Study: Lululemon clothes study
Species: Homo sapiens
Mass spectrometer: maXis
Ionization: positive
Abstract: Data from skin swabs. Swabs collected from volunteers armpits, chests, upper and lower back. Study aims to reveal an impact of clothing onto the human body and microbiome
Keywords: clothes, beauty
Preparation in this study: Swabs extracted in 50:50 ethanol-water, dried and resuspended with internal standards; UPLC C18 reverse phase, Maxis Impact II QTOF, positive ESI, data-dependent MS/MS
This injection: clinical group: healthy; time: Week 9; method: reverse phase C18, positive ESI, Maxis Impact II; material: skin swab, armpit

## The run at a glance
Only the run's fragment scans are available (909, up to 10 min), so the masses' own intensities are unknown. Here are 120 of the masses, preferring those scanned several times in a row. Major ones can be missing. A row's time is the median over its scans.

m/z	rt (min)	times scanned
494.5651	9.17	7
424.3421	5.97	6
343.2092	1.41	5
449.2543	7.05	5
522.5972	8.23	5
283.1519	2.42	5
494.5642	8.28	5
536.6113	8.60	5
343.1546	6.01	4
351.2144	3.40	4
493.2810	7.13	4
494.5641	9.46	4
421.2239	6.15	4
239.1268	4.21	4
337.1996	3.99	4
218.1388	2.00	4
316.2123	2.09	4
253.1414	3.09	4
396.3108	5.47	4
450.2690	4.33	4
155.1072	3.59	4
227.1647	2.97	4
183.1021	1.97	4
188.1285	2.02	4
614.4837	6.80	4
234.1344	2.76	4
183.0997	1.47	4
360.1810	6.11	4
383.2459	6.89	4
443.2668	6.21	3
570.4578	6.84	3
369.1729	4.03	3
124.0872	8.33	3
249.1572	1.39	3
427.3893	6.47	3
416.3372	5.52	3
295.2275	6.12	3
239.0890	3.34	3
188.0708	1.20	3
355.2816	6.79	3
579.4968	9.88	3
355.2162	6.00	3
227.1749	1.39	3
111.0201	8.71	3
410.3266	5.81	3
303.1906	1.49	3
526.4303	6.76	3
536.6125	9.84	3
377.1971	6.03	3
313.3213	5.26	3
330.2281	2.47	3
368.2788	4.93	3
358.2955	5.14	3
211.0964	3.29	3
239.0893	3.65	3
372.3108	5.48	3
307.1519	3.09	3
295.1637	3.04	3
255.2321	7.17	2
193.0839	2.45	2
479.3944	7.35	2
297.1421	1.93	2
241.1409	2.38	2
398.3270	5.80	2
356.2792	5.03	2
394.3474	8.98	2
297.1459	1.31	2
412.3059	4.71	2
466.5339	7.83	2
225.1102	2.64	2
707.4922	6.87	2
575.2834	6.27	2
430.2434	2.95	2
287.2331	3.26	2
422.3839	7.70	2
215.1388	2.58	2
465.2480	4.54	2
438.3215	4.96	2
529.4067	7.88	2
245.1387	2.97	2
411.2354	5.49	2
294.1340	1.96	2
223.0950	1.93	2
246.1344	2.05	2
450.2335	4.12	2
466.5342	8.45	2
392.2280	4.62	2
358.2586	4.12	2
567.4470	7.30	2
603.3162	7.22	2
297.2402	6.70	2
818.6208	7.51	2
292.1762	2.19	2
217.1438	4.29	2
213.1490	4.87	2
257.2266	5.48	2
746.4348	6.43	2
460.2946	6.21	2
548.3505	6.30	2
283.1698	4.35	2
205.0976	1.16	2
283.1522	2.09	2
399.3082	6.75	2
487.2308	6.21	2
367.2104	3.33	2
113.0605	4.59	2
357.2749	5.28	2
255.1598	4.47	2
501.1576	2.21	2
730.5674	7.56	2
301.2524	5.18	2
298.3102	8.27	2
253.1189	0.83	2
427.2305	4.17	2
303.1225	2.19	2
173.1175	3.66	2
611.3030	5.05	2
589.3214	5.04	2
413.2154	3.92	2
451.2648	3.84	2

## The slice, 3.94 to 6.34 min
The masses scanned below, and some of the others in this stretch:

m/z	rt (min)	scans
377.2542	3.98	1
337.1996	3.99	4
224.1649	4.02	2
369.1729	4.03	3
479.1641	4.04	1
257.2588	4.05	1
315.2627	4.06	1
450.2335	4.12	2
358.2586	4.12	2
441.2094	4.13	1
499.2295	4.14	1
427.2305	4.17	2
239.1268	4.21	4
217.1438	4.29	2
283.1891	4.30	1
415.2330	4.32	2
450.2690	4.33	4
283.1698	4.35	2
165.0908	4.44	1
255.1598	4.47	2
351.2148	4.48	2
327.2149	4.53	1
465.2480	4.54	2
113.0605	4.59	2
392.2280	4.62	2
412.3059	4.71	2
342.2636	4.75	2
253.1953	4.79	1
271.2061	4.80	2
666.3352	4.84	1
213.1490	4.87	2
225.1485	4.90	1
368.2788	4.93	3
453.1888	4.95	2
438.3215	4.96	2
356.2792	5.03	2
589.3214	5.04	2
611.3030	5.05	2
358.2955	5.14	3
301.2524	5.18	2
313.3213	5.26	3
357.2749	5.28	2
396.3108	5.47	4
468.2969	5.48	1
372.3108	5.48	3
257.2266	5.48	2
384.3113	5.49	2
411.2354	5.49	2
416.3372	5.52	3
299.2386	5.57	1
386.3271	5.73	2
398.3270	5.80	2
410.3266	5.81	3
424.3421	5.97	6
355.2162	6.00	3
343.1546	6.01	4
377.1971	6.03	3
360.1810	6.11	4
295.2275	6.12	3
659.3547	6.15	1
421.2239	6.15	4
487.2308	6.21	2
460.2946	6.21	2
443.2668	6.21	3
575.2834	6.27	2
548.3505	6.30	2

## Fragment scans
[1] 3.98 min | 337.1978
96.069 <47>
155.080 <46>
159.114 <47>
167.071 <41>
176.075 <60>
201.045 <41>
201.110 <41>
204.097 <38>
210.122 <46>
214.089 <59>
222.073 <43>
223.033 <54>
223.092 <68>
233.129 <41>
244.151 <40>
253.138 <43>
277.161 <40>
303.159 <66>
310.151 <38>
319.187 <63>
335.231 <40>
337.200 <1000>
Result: [M+H]+ of C15H24N6O3, probably C1CN(c2nc(N3CCOCC3)nc(N3CCOCC3)n2)CCO1. This scan alone may not settle the call. Estimated probability 0.71.
Fragment ions:
159.114 C7H15N2O2+
167.071 C9H11O3+
201.110 C6H13N6O2+
223.092 C8H11N6O2+
233.129 C13H17N2O2+
303.159 C14H19N6O2+
319.187 C15H23N6O2+
337.200 C15H25N6O3+ (precursor)
Candidates for C15H24N6O3 [M+H]+, with the chance of each:
71% C1CN(c2nc(N3CCOCC3)nc(N3CCOCC3)n2)CCO1
29% other

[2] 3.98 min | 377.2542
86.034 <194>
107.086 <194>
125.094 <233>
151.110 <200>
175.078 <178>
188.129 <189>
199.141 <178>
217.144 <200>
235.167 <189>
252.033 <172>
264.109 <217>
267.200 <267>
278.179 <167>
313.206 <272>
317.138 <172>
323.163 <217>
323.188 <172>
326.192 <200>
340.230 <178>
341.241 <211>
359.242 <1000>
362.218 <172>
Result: The ion is C19H37O7+. This scan alone may not settle the call. Much of the strong signal is not assigned to this ion.

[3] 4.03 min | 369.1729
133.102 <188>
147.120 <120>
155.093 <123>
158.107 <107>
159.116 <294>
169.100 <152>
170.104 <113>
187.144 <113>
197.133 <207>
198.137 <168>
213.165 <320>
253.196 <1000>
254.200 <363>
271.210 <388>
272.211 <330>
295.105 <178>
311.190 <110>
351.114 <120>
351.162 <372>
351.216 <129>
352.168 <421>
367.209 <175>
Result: Tentatively dehydroepiandrosterone sulfate, CC12CCC3C(CC=C4CC(OS(=O)(=O)O)CCC43C)C1CCC2=O or a related isomer (C19H28O5S, [M+H]+). Estimated probability 0.52.
Fragment ions:
133.102 C10H13+
147.120 C8H19S+
159.116 C12H15+
169.100 C13H13+
197.133 C15H17+
213.165 C16H21+
253.196 C16H29S+
351.162 C19H27O4S+
Candidates for C19H28O5S [M+H]+, with the chance of each:
32% dehydroepiandrosterone sulfate, CC12CCC3C(CC=C4CC(OS(=O)(=O)O)CCC43C)C1CCC2=O
9% CC1CC2C(CC=C3CC(OS(=O)(=O)O)CCC32C)C2CCC(=O)C12
5% CC12CCC3C(CC=C4CC(OSOOO)CCC43C)C1CCC2=O
54% other

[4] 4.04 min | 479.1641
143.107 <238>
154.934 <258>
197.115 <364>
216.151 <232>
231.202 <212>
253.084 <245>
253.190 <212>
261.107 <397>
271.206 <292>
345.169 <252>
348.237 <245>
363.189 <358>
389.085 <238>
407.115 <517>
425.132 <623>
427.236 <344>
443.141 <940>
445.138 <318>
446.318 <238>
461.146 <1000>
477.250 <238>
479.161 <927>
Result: Losses from the precursor: 2 H2O to 443.141, 3 H2O to 425.132. No confident formula. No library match.

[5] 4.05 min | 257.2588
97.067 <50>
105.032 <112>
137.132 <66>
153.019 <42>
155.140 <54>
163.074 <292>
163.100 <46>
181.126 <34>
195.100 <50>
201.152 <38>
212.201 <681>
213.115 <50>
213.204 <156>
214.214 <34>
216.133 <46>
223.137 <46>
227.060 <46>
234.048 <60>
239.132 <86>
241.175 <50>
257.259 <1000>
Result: [M+H]+ of C15H32N2O, probably N-[3-(dimethylamino)propyl]decanamide, CCCCCCCCCC(=O)NCCCN(C)C. This scan alone may not settle the call. Estimated probability 0.72.
Fragment ions:
137.132 C10H17+
212.201 C13H26NO+
257.259 C15H33N2O+ (precursor)
Candidates for C15H32N2O [M+H]+, with the chance of each:
72% N-[3-(dimethylamino)propyl]decanamide, CCCCCCCCCC(=O)NCCCN(C)C
28% other

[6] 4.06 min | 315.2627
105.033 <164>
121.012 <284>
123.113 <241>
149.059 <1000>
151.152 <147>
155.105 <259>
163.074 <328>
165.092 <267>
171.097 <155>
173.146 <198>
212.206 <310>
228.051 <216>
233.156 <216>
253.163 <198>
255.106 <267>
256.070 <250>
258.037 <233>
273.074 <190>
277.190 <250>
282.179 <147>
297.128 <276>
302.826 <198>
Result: The ion is C17H35N2O3+. This scan alone may not settle the call. Much of the strong signal is not assigned to this ion.

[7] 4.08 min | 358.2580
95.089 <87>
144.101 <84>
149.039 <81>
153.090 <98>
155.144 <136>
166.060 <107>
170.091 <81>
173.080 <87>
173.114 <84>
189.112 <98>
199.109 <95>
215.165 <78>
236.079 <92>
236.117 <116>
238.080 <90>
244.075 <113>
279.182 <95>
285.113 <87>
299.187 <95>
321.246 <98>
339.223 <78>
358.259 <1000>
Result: The ion is C19H36NO5+. This scan alone may not settle the call.

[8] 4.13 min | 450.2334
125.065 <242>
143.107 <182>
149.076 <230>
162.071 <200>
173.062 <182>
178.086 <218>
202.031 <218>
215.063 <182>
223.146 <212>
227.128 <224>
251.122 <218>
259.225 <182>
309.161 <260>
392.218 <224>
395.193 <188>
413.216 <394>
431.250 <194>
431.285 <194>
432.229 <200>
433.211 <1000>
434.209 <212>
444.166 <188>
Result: The ion is C20H36NO10+. This scan alone may not settle the call.

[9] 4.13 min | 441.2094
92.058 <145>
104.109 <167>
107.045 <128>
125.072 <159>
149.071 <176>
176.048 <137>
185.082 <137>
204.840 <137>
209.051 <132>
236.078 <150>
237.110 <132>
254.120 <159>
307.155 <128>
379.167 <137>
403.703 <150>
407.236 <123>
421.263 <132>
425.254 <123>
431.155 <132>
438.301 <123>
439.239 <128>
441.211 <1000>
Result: The ion is C20H34NaO9+. Another ion of the same compound would help confirm this. Much of the strong signal is not assigned to this ion.

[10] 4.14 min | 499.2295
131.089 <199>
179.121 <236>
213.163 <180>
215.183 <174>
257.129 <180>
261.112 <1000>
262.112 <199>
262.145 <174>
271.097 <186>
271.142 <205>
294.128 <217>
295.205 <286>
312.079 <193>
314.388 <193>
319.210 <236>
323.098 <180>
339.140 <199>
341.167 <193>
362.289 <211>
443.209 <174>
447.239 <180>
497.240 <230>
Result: Likely formula C13H18O4 ([2M+Na]+, ion C26H36NaO8+). Another ion of the same compound would help confirm this. Estimated probability 0.89.
Fragment ions:
319.210 C16H31O6+
339.140 C15H24NaO7+

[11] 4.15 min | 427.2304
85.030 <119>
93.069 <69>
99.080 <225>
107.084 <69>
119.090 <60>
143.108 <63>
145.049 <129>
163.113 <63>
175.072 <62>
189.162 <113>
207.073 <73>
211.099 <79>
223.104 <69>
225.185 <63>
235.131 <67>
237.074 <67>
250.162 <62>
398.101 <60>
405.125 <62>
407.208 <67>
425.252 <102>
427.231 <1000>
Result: Best ion formula, uncertain: C20H36NaO8+.
Fragment ions:
85.030 C4H5O2+
99.080 C6H11O+
143.108 C8H15O2+
145.049 C6H9O4+
163.113 C11H15O+
175.072 C9H12NaO2+
211.099 C11H15O4+
235.131 C12H20NaO3+
237.074 C10H14NaO5+
427.231 C20H36NaO8+ (precursor)

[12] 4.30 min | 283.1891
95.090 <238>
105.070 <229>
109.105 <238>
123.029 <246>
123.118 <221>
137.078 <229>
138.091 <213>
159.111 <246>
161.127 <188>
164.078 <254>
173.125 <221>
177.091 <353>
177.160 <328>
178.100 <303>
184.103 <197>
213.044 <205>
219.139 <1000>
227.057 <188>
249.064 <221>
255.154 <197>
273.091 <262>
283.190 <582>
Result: By mass alone: 123.118 C9H15+. No confident formula. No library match.

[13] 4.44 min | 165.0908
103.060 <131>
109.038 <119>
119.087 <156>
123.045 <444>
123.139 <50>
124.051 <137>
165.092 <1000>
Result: Likely formula C10H12O2 ([M+H]+, ion C10H13O2+). Estimated probability 0.82.
Fragment ions:
119.087 C9H11+
123.045 C7H7O2+
165.092 C10H13O2+ (precursor)
Candidates for C10H12O2 [M+H]+, with the chance of each:
8% 4-(cyclopropylmethyl)benzene-1,2-diol, Oc1ccc(CC2CC2)cc1O
5% 2-[(E)-but-2-en-2-yl]benzene-1,4-diol, CC=C(C)c1cc(O)ccc1O
5% Thujaplicin, CC(C)c1ccccc(=O)c1O
82% other

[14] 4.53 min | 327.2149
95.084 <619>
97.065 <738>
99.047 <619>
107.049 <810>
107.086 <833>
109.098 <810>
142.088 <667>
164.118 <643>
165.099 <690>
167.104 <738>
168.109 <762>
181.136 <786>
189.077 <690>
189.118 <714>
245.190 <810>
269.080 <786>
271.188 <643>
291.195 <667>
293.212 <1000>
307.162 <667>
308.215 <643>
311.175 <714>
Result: Best ion formula, uncertain: C18H31O5+. The call may need more than this one scan. Much of the strong signal is not assigned to this ion.

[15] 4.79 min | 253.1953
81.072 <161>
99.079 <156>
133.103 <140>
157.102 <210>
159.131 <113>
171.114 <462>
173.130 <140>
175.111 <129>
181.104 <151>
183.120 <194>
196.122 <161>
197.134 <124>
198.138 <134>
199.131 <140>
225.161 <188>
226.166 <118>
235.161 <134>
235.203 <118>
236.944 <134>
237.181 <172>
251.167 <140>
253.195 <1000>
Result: Losses from the precursor: C4H8 to 197.134. No confident formula. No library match.

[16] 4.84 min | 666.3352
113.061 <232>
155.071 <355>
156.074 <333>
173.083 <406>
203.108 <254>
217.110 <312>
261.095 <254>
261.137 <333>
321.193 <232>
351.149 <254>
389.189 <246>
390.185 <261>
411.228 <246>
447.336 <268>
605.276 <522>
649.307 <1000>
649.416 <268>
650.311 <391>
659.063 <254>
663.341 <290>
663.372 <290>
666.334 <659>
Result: The ion is C30H52NO15+. This scan alone may not settle the call. Estimated probability 0.91.
Fragment ions:
113.061 C6H9O2+
155.071 C8H11O3+
203.108 C13H15O2+
261.095 C11H17O7+
321.193 C15H29O7+
447.336 C24H47O7+
605.276 C28H45O14+
649.307 C30H49O15+
666.334 C30H52NO15+ (precursor)

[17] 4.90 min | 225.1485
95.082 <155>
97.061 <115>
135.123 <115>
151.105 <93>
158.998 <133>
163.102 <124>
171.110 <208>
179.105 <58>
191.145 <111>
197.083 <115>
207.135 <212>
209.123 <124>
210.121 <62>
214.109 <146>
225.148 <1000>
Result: Best ion formula, uncertain: C13H21O3+. This scan alone may not settle the call. Much of the strong signal is not assigned to this ion.

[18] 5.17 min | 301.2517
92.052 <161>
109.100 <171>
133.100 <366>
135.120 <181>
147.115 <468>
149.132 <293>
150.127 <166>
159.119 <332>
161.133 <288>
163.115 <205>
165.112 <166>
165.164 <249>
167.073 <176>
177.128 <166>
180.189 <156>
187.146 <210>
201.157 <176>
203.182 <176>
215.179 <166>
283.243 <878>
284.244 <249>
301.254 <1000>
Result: The ion is C21H33O+.

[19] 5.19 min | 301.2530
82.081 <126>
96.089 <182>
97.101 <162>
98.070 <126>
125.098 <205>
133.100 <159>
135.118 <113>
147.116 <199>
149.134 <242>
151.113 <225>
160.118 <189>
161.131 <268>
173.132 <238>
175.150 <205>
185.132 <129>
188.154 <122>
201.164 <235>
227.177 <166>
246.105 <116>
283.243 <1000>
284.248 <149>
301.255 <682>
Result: The ion is C21H33O+. Estimated probability 0.95.
Fragment ions:
97.101 C7H13+
125.098 C8H13O+
133.100 C10H13+
135.118 C10H15+
147.116 C11H15+
149.134 C11H17+
151.113 C10H15O+
161.131 C12H17+
173.132 C13H17+
175.150 C13H19+
185.132 C14H17+
201.164 C15H21+
227.177 C17H23+
283.243 C21H31+
301.255 C21H33O+ (precursor)

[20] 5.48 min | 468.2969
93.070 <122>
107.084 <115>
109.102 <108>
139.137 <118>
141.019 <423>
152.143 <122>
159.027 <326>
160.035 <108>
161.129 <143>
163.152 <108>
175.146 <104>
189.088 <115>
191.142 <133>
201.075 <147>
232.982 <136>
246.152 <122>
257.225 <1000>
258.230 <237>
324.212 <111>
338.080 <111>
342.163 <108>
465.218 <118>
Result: Best ion formula, uncertain: C25H42NO7+. Estimated probability 0.54.
Fragment ions:
93.070 C7H9+
107.084 C8H11+
109.102 C8H13+
141.019 C6H5O4+
152.143 C10H18N+
159.027 C6H7O5+
191.142 C13H19O+
201.075 C9H13O5+
246.152 C15H20NO2+
257.225 C19H29+

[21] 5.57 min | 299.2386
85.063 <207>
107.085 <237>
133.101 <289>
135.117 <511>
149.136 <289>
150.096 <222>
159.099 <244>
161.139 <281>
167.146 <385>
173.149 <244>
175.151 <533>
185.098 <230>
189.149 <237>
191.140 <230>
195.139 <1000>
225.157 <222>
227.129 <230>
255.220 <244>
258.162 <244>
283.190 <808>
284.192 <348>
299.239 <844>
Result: Best ion formula, uncertain: C21H31O+. Another ion of the same compound would help confirm this. Much of the strong signal is not assigned to this ion.

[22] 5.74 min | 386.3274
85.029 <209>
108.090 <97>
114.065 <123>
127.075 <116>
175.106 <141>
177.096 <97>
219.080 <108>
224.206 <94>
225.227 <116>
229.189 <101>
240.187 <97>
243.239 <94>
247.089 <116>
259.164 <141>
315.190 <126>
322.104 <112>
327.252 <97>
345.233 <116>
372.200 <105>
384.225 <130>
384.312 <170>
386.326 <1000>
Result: Lipid: CAR 15:0 (C22H43NO4, [M+H]+).
Fragment ions:
85.029 C4H5O2+
127.075 C7H11O2+
327.252 C19H35O4+
386.326 C22H44NO4+ (precursor)

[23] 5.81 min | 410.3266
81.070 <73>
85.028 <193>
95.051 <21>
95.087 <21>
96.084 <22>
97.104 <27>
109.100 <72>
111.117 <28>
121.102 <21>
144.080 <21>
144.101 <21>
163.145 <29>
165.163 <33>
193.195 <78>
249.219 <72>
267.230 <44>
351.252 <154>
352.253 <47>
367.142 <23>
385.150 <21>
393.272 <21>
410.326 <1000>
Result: [M+H]+ of CAR 17:2, C24H43NO4 (rule-based lipid annotation). The chain is known only by its carbons and double bonds.
Fragment ions:
81.070 C6H9+
85.028 C4H5O2+
95.051 C6H7O+
95.087 C7H11+
109.100 C8H13+
111.117 C8H15+
121.102 C9H13+
144.080 C10H10N+
144.101 C7H14NO2+
165.163 C12H21+
193.195 C14H25+
249.219 C17H29O+
267.230 C17H31O2+
351.252 C21H35O4+
410.326 C24H44NO4+ (precursor)

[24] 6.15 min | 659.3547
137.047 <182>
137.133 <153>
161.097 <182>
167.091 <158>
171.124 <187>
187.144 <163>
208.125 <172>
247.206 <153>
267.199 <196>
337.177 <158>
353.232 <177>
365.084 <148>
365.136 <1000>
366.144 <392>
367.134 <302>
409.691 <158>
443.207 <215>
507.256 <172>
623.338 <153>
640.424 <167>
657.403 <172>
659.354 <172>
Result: Losses from the precursor: 2 H2O to 623.338. By mass alone: 137.133 C10H17+. No confident formula. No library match.

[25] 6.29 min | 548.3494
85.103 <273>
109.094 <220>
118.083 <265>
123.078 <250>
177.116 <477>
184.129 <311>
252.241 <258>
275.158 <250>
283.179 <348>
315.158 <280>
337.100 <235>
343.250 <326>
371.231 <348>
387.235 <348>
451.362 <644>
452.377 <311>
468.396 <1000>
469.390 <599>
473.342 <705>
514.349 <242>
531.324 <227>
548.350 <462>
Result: Best ion formula, uncertain: C24H54NO10S+. This scan alone may not settle the call.

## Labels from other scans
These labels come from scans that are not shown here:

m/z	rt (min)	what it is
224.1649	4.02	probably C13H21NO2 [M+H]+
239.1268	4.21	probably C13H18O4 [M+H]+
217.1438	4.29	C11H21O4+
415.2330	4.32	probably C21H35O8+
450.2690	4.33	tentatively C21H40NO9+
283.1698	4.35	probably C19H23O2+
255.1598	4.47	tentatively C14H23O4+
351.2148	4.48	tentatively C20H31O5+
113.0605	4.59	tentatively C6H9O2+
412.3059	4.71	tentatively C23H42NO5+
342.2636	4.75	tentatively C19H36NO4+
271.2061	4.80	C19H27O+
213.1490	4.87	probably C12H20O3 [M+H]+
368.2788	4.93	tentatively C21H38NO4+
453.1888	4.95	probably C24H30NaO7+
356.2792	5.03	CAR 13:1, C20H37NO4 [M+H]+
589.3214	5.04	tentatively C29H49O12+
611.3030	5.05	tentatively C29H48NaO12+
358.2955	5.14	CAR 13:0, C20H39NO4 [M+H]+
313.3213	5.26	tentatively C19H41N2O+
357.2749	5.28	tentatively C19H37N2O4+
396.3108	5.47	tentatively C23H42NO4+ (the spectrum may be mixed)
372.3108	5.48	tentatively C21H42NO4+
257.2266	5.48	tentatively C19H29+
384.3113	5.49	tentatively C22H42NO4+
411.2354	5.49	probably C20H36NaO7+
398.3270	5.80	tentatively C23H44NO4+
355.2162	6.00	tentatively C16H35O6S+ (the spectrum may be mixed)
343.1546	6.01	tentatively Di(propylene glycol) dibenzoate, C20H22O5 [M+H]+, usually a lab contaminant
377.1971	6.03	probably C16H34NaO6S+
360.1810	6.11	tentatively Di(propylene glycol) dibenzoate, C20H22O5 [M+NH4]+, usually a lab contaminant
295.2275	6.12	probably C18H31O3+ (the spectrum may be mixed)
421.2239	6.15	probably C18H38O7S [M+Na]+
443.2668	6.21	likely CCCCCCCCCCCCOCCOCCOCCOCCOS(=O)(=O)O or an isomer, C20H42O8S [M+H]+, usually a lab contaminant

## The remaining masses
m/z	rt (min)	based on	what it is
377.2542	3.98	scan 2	probably C19H37O7+ (the spectrum may be mixed)
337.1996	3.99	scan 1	likely C1CN(c2nc(N3CCOCC3)nc(N3CCOCC3)n2)CCO1, C15H24N6O3 [M+H]+, usually a lab contaminant
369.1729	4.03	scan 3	tentatively dehydroepiandrosterone sulfate or an isomer, C19H28O5S [M+H]+
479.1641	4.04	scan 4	no label
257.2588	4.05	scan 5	likely N-[3-(dimethylamino)propyl]decanamide, C15H32N2O [M+H]+, usually a lab contaminant
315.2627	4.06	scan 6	probably C17H35N2O3+ (the spectrum may be mixed)
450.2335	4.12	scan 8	probably C20H36NO10+
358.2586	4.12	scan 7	probably C19H36NO5+
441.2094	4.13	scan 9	probably C20H34NaO9+ (the spectrum may be mixed)
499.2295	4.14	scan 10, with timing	probably [2M+Na]+ of the molecule that gives 239.1268 (C13H18O4)
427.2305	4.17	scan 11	tentatively C20H36NaO8+
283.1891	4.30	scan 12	no label
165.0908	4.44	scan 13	probably C10H12O2 [M+H]+
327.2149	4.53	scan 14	tentatively C18H31O5+ (the spectrum may be mixed)
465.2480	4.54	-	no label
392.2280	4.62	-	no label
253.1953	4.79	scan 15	no label
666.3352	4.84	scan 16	probably C30H52NO15+
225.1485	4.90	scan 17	tentatively C13H21O3+ (the spectrum may be mixed)
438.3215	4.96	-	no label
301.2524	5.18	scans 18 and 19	probably C21H33O+
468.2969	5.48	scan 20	tentatively C25H42NO7+
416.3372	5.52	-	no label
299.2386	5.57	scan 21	tentatively C21H31O+ (the spectrum may be mixed)
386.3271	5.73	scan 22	CAR 15:0, C22H43NO4 [M+H]+
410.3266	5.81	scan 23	CAR 17:2, C24H43NO4 [M+H]+
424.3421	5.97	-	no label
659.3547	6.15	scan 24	no label
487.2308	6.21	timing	probably [M+2Na-H]+ of the molecule that gives 443.2668 (likely CCCCCCCCCCCCOCCOCCOCCOCCOS(=O)(=O)O or an isomer), usually a lab contaminant
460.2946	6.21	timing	probably [M+NH4]+ of the molecule that gives 443.2668 (likely CCCCCCCCCCCCOCCOCCOCCOCCOS(=O)(=O)O or an isomer), usually a lab contaminant
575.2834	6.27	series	likely a PEG-type polymer or detergent, in a series 44.026 Da apart in neutral mass
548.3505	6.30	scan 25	tentatively C24H54NO10S+

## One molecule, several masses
- At 4.21 min, 2 masses probably come from one molecule, C13H18O4: 239.1268 [M+H]+ and 499.2295 [2M+Na]+.
- At 6.21 min, 3 masses probably come from one molecule, likely CCCCCCCCCCCCOCCOCCOCCOCCOS(=O)(=O)O or an isomer (C20H42O8S), usually a lab contaminant: 443.2668 [M+H]+, 460.2946 [M+NH4]+ and 487.2308 [M+2Na-H]+.